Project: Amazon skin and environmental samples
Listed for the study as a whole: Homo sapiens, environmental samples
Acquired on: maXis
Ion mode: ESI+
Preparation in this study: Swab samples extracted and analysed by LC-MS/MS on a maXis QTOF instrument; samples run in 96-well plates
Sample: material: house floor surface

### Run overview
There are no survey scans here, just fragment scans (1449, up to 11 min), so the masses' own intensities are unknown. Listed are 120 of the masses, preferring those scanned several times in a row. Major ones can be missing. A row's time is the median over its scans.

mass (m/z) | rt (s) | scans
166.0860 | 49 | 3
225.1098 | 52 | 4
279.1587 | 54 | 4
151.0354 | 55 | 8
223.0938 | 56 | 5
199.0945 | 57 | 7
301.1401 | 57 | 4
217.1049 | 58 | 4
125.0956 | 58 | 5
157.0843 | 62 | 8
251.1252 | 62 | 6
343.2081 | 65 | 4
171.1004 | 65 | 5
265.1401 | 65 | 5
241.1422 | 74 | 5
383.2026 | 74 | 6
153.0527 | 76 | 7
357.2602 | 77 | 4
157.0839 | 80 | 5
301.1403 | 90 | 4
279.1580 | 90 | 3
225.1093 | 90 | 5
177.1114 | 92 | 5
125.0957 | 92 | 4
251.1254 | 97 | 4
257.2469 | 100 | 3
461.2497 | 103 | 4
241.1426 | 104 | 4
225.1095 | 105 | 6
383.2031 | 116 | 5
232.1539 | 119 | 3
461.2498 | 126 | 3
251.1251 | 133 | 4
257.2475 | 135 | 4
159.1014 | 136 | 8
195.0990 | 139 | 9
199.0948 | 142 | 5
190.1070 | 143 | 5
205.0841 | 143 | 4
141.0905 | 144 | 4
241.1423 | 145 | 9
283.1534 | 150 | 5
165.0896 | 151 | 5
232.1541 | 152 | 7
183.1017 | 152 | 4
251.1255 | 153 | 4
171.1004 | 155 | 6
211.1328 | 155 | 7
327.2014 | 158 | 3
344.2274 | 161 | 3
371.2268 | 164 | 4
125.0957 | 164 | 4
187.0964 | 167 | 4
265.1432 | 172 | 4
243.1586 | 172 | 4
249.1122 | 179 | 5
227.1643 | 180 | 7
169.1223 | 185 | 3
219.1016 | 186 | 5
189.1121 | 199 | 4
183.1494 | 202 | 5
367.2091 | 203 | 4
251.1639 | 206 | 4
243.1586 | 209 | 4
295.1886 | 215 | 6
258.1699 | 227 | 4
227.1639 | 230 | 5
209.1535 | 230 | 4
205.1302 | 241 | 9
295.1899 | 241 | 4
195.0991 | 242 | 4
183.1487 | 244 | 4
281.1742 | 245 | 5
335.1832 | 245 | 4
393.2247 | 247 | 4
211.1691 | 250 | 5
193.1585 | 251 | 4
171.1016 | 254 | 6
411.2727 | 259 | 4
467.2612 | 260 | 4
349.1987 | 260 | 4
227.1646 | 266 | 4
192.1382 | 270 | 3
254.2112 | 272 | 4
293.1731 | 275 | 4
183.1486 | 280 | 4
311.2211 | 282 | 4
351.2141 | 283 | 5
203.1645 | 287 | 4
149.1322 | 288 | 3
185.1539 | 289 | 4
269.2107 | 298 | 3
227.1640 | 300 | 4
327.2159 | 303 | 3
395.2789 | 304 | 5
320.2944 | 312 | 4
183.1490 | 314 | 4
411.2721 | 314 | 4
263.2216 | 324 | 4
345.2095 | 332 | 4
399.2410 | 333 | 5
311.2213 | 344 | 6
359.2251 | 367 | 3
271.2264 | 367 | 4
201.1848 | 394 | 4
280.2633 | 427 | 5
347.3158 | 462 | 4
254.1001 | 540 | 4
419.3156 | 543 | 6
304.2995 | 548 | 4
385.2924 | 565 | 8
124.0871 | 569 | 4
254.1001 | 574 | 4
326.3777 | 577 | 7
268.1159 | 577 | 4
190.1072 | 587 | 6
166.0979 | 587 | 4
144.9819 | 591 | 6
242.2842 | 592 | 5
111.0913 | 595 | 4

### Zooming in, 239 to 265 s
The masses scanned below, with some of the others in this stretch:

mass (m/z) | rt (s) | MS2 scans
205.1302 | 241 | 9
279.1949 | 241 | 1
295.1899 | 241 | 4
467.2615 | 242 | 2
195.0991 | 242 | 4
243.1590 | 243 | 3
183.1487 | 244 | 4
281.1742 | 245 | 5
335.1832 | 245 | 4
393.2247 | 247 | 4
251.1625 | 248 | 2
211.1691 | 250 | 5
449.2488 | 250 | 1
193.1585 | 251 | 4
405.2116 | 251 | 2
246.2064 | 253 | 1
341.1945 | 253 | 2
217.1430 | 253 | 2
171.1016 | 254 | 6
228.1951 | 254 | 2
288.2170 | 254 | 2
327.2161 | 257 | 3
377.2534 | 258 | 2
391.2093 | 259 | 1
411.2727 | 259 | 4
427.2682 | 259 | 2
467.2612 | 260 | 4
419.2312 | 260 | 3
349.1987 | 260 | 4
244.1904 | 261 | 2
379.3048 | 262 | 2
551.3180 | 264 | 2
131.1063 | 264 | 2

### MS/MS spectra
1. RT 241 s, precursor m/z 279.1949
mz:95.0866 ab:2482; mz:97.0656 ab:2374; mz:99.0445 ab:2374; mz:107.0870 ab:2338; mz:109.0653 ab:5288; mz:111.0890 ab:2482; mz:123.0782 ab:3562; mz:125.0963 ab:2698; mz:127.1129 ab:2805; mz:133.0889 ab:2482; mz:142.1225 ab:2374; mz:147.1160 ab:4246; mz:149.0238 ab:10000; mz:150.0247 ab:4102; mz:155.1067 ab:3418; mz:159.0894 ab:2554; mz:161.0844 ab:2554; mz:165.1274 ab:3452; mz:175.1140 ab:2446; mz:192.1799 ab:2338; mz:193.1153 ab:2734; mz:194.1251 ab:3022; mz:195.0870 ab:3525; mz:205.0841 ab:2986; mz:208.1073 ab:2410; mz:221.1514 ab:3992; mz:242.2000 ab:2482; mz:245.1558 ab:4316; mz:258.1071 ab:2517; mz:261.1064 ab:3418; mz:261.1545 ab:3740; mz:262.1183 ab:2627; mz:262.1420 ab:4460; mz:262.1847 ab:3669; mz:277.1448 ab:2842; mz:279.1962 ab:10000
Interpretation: Tentative composition C17H27O3+.

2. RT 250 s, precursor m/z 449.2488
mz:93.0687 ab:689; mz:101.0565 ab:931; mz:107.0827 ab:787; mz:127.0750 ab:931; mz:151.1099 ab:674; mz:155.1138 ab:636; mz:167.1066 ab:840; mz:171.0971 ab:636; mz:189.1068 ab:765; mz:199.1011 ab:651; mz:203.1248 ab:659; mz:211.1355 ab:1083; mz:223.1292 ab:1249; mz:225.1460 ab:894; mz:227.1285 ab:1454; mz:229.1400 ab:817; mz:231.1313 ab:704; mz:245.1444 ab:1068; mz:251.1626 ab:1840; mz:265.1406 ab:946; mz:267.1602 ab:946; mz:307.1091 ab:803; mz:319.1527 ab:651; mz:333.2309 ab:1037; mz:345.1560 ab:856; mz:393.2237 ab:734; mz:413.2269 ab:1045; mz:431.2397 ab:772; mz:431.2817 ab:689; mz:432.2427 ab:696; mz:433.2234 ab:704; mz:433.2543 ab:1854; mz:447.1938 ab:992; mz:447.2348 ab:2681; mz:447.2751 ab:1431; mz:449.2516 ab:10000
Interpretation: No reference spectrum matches. No confident formula. Losses from the precursor: H2O to 431.2397, 2 H2O to 413.2269.

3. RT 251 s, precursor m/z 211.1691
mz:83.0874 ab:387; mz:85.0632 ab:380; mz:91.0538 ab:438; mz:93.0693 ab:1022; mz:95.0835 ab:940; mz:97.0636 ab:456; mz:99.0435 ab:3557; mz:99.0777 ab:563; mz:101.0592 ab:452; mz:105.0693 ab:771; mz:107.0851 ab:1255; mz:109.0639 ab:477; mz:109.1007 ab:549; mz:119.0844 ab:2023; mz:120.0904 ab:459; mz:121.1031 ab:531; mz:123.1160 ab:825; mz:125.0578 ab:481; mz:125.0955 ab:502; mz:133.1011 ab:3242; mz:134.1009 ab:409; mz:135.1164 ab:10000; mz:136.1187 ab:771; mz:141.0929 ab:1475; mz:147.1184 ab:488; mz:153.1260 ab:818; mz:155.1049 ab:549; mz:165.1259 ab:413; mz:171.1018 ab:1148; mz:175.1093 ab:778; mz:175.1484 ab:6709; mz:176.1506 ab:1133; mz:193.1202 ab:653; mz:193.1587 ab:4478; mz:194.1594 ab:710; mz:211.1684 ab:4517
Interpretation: Likely formula C13H22O2 ([M+H]+, ion C13H23O2+).
Peak assignments: 91.0538 C7H7+; 93.0693 C7H9+; 99.0435 C5H7O2+; 101.0592 C5H9O2+; 105.0693 C8H9+; 107.0851 C8H11+; 109.0639 C7H9O+; 109.1007 C8H13+; 123.1160 C9H15+; 125.0955 C8H13O+; 133.1011 C10H13+; 135.1164 C10H15+; 175.1484 C13H19+; 193.1587 C13H21O+; 211.1684 C13H23O2+ precursor

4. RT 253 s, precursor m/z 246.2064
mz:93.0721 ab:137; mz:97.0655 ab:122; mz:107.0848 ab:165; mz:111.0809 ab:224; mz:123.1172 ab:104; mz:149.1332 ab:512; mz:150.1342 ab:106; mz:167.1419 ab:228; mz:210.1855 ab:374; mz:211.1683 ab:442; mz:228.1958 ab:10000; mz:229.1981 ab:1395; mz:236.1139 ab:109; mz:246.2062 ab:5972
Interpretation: Likely formula C13H27NO3 ([M+H]+, ion C13H28NO3+).
Peak assignments: 149.1332 C11H17+; 211.1683 C13H23O2+; 228.1958 C13H26NO2+; 246.2062 C13H28NO3+ precursor

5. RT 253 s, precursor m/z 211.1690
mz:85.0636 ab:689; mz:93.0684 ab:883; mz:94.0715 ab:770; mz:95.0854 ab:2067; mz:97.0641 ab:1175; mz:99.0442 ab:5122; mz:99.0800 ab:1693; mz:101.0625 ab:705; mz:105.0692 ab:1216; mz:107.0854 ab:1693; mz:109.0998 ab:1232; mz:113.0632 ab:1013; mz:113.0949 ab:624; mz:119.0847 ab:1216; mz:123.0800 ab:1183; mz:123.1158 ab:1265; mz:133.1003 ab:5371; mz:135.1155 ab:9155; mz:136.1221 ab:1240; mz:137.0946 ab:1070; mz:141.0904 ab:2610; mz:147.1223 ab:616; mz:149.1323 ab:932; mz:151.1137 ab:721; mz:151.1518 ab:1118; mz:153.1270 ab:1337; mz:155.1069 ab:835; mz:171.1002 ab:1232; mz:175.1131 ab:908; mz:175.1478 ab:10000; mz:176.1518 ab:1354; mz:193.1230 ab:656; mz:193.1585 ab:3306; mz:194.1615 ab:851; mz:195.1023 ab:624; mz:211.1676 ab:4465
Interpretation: Likely formula C13H22O2 ([M+H]+, ion C13H23O2+).
Peak assignments: 95.0854 C7H11+; 97.0641 C6H9O+; 99.0442 C5H7O2+; 99.0800 C6H11O+; 105.0692 C8H9+; 107.0854 C8H11+; 123.0800 C8H11O+; 123.1158 C9H15+; 133.1003 C10H13+; 141.0904 C8H13O2+; 149.1323 C11H17+; 153.1270 C10H17O+; 155.1069 C9H15O2+; 175.1478 C13H19+; 193.1585 C13H21O+; 211.1676 C13H23O2+ precursor

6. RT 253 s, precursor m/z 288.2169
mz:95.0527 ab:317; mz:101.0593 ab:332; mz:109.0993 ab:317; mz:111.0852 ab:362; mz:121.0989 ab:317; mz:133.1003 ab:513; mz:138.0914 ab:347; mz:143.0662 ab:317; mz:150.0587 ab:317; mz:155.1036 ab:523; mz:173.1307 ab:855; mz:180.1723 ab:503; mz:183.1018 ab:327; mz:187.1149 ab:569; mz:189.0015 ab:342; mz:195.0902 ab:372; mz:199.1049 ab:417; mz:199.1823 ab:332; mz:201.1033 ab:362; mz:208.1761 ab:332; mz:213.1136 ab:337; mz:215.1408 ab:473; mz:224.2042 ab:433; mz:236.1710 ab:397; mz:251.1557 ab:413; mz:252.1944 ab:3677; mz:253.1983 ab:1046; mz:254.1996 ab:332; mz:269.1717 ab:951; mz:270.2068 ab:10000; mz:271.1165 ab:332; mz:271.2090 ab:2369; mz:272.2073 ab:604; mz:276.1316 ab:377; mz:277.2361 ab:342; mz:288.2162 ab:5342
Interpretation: Composition C15H30NO4+; not identified further.
Peak assignments: 133.1003 C10H13+; 252.1944 C15H26NO2+; 270.2068 C15H28NO3+; 288.2162 C15H30NO4+ precursor

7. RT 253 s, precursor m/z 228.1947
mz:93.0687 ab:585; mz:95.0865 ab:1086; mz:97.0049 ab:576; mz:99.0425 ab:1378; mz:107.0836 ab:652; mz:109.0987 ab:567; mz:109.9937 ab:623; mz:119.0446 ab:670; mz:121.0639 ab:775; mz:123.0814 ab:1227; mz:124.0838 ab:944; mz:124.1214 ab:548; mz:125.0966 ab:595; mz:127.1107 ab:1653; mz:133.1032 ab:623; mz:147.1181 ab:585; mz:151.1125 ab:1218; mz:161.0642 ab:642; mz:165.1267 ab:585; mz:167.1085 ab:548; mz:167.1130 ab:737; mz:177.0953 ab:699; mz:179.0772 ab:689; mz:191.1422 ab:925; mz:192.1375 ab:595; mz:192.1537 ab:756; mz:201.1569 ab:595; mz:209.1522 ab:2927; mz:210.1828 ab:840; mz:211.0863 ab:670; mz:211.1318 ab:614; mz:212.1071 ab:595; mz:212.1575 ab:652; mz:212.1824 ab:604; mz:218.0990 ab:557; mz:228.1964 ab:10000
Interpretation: Elutes with scan 3, and the two masses fit one molecule, C13H22O2, as [M+H]+ there and [M+NH4]+ here. So this ion is probably C13H26NO2+.

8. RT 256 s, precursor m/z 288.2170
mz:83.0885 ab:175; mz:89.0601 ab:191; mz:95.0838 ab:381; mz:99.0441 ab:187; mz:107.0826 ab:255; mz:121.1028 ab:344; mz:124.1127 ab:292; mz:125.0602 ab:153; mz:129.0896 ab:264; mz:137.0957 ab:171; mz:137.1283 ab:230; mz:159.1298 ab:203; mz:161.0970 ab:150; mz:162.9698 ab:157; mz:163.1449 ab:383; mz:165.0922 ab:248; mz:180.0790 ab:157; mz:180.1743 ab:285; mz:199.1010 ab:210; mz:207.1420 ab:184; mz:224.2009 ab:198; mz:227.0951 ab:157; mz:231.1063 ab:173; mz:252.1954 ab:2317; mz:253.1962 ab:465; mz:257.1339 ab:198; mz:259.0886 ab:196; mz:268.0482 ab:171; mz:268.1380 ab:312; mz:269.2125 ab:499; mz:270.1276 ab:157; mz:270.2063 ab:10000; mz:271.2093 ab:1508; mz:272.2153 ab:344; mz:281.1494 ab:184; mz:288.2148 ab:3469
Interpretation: Composition C15H30NO4+; not identified further.
Peak assignments: 252.1954 C15H26NO2+; 270.2063 C15H28NO3+; 288.2148 C15H30NO4+ precursor

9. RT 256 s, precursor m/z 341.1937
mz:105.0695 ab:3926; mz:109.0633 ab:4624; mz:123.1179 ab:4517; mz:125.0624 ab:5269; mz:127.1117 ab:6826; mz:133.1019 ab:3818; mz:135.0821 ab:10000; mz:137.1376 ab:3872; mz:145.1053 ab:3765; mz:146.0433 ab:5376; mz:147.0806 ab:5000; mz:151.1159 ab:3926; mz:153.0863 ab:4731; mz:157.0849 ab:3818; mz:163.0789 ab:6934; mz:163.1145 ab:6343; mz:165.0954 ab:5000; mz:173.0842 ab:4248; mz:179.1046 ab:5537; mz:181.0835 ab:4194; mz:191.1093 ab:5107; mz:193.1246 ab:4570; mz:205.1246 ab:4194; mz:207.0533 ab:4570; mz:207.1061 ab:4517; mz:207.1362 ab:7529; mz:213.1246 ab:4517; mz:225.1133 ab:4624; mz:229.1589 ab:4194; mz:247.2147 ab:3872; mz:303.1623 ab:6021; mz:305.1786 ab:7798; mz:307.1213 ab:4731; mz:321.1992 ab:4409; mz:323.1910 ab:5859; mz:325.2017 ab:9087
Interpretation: Tentative composition C18H29O6+. This scan alone may not settle the call. Some main peaks are unassigned, so the spectrum may be mixed.

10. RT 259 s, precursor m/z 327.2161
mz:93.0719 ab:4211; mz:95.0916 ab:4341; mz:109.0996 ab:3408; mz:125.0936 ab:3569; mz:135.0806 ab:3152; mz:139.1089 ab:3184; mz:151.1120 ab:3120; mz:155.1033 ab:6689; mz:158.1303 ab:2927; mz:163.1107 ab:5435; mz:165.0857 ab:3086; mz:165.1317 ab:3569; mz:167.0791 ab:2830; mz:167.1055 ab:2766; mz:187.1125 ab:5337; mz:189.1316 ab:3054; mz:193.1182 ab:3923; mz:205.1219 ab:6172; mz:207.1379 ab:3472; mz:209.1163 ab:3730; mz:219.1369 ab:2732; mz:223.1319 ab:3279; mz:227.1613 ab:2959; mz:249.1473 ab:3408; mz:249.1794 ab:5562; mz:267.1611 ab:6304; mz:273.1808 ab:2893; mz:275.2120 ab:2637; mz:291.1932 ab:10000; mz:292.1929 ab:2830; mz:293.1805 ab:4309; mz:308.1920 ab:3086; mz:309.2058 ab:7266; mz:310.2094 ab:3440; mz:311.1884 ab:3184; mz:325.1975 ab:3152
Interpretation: Tentative composition C18H31O5+. Some main peaks are unassigned, so the spectrum may be mixed.

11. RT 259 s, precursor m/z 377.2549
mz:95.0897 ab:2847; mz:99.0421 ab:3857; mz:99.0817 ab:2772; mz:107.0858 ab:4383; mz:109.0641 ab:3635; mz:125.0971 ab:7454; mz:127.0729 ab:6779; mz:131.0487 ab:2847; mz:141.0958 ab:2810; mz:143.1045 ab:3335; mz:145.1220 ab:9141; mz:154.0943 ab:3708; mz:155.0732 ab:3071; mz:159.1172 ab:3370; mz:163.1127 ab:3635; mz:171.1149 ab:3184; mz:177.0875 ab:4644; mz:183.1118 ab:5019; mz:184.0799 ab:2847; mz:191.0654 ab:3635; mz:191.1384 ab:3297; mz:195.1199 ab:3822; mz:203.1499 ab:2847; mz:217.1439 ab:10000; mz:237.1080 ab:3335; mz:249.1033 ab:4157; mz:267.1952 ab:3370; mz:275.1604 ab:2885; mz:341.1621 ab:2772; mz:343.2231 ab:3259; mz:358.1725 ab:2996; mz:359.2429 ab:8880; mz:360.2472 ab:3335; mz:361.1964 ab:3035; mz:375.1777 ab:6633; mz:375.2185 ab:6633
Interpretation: Composition C19H37O7+; not identified further. This scan alone may not settle the call.

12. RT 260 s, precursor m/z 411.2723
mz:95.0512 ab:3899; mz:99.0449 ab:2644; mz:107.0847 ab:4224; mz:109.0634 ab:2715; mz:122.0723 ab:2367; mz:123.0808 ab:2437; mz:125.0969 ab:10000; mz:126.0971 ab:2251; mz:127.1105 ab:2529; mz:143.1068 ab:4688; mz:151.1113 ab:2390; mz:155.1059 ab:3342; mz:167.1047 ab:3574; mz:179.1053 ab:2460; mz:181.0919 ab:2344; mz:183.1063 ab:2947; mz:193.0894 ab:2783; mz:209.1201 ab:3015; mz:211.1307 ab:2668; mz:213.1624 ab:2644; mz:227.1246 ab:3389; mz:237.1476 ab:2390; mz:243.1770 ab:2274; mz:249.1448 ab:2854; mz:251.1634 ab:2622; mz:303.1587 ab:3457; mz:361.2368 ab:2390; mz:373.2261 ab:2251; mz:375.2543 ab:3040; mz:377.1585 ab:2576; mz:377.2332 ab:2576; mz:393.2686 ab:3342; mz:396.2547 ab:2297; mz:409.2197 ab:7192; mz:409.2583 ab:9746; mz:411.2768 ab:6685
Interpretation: Tentative composition C23H39O6+. This scan alone may not settle the call.

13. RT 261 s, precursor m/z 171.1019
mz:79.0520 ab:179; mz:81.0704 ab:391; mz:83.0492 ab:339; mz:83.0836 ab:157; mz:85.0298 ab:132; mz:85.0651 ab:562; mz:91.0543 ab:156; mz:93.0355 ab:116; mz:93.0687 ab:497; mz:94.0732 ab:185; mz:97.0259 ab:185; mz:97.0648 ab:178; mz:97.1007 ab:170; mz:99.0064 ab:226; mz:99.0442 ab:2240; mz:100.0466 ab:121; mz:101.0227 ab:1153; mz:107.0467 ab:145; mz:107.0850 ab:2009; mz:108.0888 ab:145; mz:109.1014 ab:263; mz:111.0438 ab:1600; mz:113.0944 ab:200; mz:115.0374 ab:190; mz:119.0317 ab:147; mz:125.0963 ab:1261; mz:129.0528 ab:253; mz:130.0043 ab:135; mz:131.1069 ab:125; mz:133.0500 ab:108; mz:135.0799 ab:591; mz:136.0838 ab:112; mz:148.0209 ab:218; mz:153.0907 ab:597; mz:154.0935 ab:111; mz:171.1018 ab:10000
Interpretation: Composition C9H15O3+; not identified further.
Peak assignments: 81.0704 C6H9+; 83.0492 C5H7O+; 85.0651 C5H9O+; 91.0543 C7H7+; 97.0648 C6H9O+; 97.1007 C7H13+; 99.0442 C5H7O2+; 101.0227 C4H5O3+; 107.0850 C8H11+; 109.1014 C8H13+; 111.0438 C6H7O2+; 125.0963 C8H13O+; 135.0799 C9H11O+; 153.0907 C9H13O2+; 171.1018 C9H15O3+ precursor

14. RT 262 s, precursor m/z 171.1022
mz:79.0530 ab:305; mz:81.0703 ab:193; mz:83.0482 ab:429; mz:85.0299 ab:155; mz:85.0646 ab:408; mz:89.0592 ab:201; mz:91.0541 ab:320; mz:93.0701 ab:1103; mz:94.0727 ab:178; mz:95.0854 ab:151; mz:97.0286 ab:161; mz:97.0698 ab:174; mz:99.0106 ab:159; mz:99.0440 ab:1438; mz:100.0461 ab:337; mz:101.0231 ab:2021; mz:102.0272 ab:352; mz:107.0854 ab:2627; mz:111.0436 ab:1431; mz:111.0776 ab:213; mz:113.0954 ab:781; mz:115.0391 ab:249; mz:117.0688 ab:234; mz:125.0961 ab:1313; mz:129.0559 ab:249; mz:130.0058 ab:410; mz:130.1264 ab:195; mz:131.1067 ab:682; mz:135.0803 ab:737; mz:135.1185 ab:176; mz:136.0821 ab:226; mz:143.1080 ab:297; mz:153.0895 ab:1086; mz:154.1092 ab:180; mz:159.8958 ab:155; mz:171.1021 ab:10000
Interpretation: Composition C9H15O3+; not identified further.
Peak assignments: 81.0703 C6H9+; 83.0482 C5H7O+; 85.0646 C5H9O+; 89.0592 C4H9O2+; 91.0541 C7H7+; 93.0701 C7H9+; 95.0854 C7H11+; 97.0286 C5H5O2+; 99.0440 C5H7O2+; 101.0231 C4H5O3+; 107.0854 C8H11+; 111.0436 C6H7O2+; 113.0954 C7H13O+; 115.0391 C5H7O3+; 125.0961 C8H13O+; 135.0803 C9H11O+; 171.1021 C9H15O3+ precursor

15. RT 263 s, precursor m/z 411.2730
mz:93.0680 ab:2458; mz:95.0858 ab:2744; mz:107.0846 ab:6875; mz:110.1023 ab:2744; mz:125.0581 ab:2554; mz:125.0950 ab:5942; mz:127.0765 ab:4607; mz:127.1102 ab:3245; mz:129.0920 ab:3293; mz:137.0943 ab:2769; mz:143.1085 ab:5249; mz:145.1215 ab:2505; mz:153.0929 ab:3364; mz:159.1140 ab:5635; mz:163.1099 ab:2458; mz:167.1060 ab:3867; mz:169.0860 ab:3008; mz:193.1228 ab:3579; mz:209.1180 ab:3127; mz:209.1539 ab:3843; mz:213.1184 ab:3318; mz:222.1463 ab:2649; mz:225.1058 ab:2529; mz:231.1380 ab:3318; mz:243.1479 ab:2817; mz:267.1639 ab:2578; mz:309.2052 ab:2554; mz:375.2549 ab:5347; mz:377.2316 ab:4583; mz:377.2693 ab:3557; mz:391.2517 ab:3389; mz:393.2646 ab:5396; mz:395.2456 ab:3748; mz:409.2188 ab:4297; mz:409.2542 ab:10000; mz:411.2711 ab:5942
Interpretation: Tentative composition C23H39O6+. This scan alone may not settle the call.

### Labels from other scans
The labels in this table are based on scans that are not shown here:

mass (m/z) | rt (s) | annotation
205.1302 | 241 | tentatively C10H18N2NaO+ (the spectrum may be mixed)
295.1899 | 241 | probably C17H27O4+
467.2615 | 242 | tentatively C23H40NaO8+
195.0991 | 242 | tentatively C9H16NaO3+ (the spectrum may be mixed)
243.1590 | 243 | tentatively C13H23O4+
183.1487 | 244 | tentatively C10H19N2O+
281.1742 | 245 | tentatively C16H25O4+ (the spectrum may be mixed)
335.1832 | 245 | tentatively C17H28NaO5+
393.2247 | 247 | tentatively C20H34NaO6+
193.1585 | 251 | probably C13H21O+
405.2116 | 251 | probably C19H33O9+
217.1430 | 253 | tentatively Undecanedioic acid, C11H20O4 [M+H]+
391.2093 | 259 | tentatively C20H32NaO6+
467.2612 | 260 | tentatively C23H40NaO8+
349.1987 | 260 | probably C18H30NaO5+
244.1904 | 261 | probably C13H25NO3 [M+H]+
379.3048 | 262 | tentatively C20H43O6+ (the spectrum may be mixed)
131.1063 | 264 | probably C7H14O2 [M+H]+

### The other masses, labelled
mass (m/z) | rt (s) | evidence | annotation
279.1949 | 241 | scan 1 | tentatively C17H27O3+
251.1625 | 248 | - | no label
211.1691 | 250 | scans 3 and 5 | probably C13H22O2 [M+H]+
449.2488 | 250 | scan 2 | no label
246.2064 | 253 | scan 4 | probably C13H27NO3 [M+H]+
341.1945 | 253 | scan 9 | tentatively C18H29O6+ (the spectrum may be mixed)
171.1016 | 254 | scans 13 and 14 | C9H15O3+
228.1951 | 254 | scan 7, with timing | probably [M+NH4]+ of the molecule that gives 211.1691 (C13H22O2)
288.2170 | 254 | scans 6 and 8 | C15H30NO4+
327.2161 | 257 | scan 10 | tentatively C18H31O5+ (the spectrum may be mixed)
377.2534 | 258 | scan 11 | probably C19H37O7+
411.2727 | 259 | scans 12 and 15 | tentatively C23H39O6+
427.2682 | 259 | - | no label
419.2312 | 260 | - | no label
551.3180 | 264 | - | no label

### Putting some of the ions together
- At 250 s, 2 masses probably come from one molecule, C13H22O2: 211.1691 [M+H]+ and 228.1951 [M+NH4]+.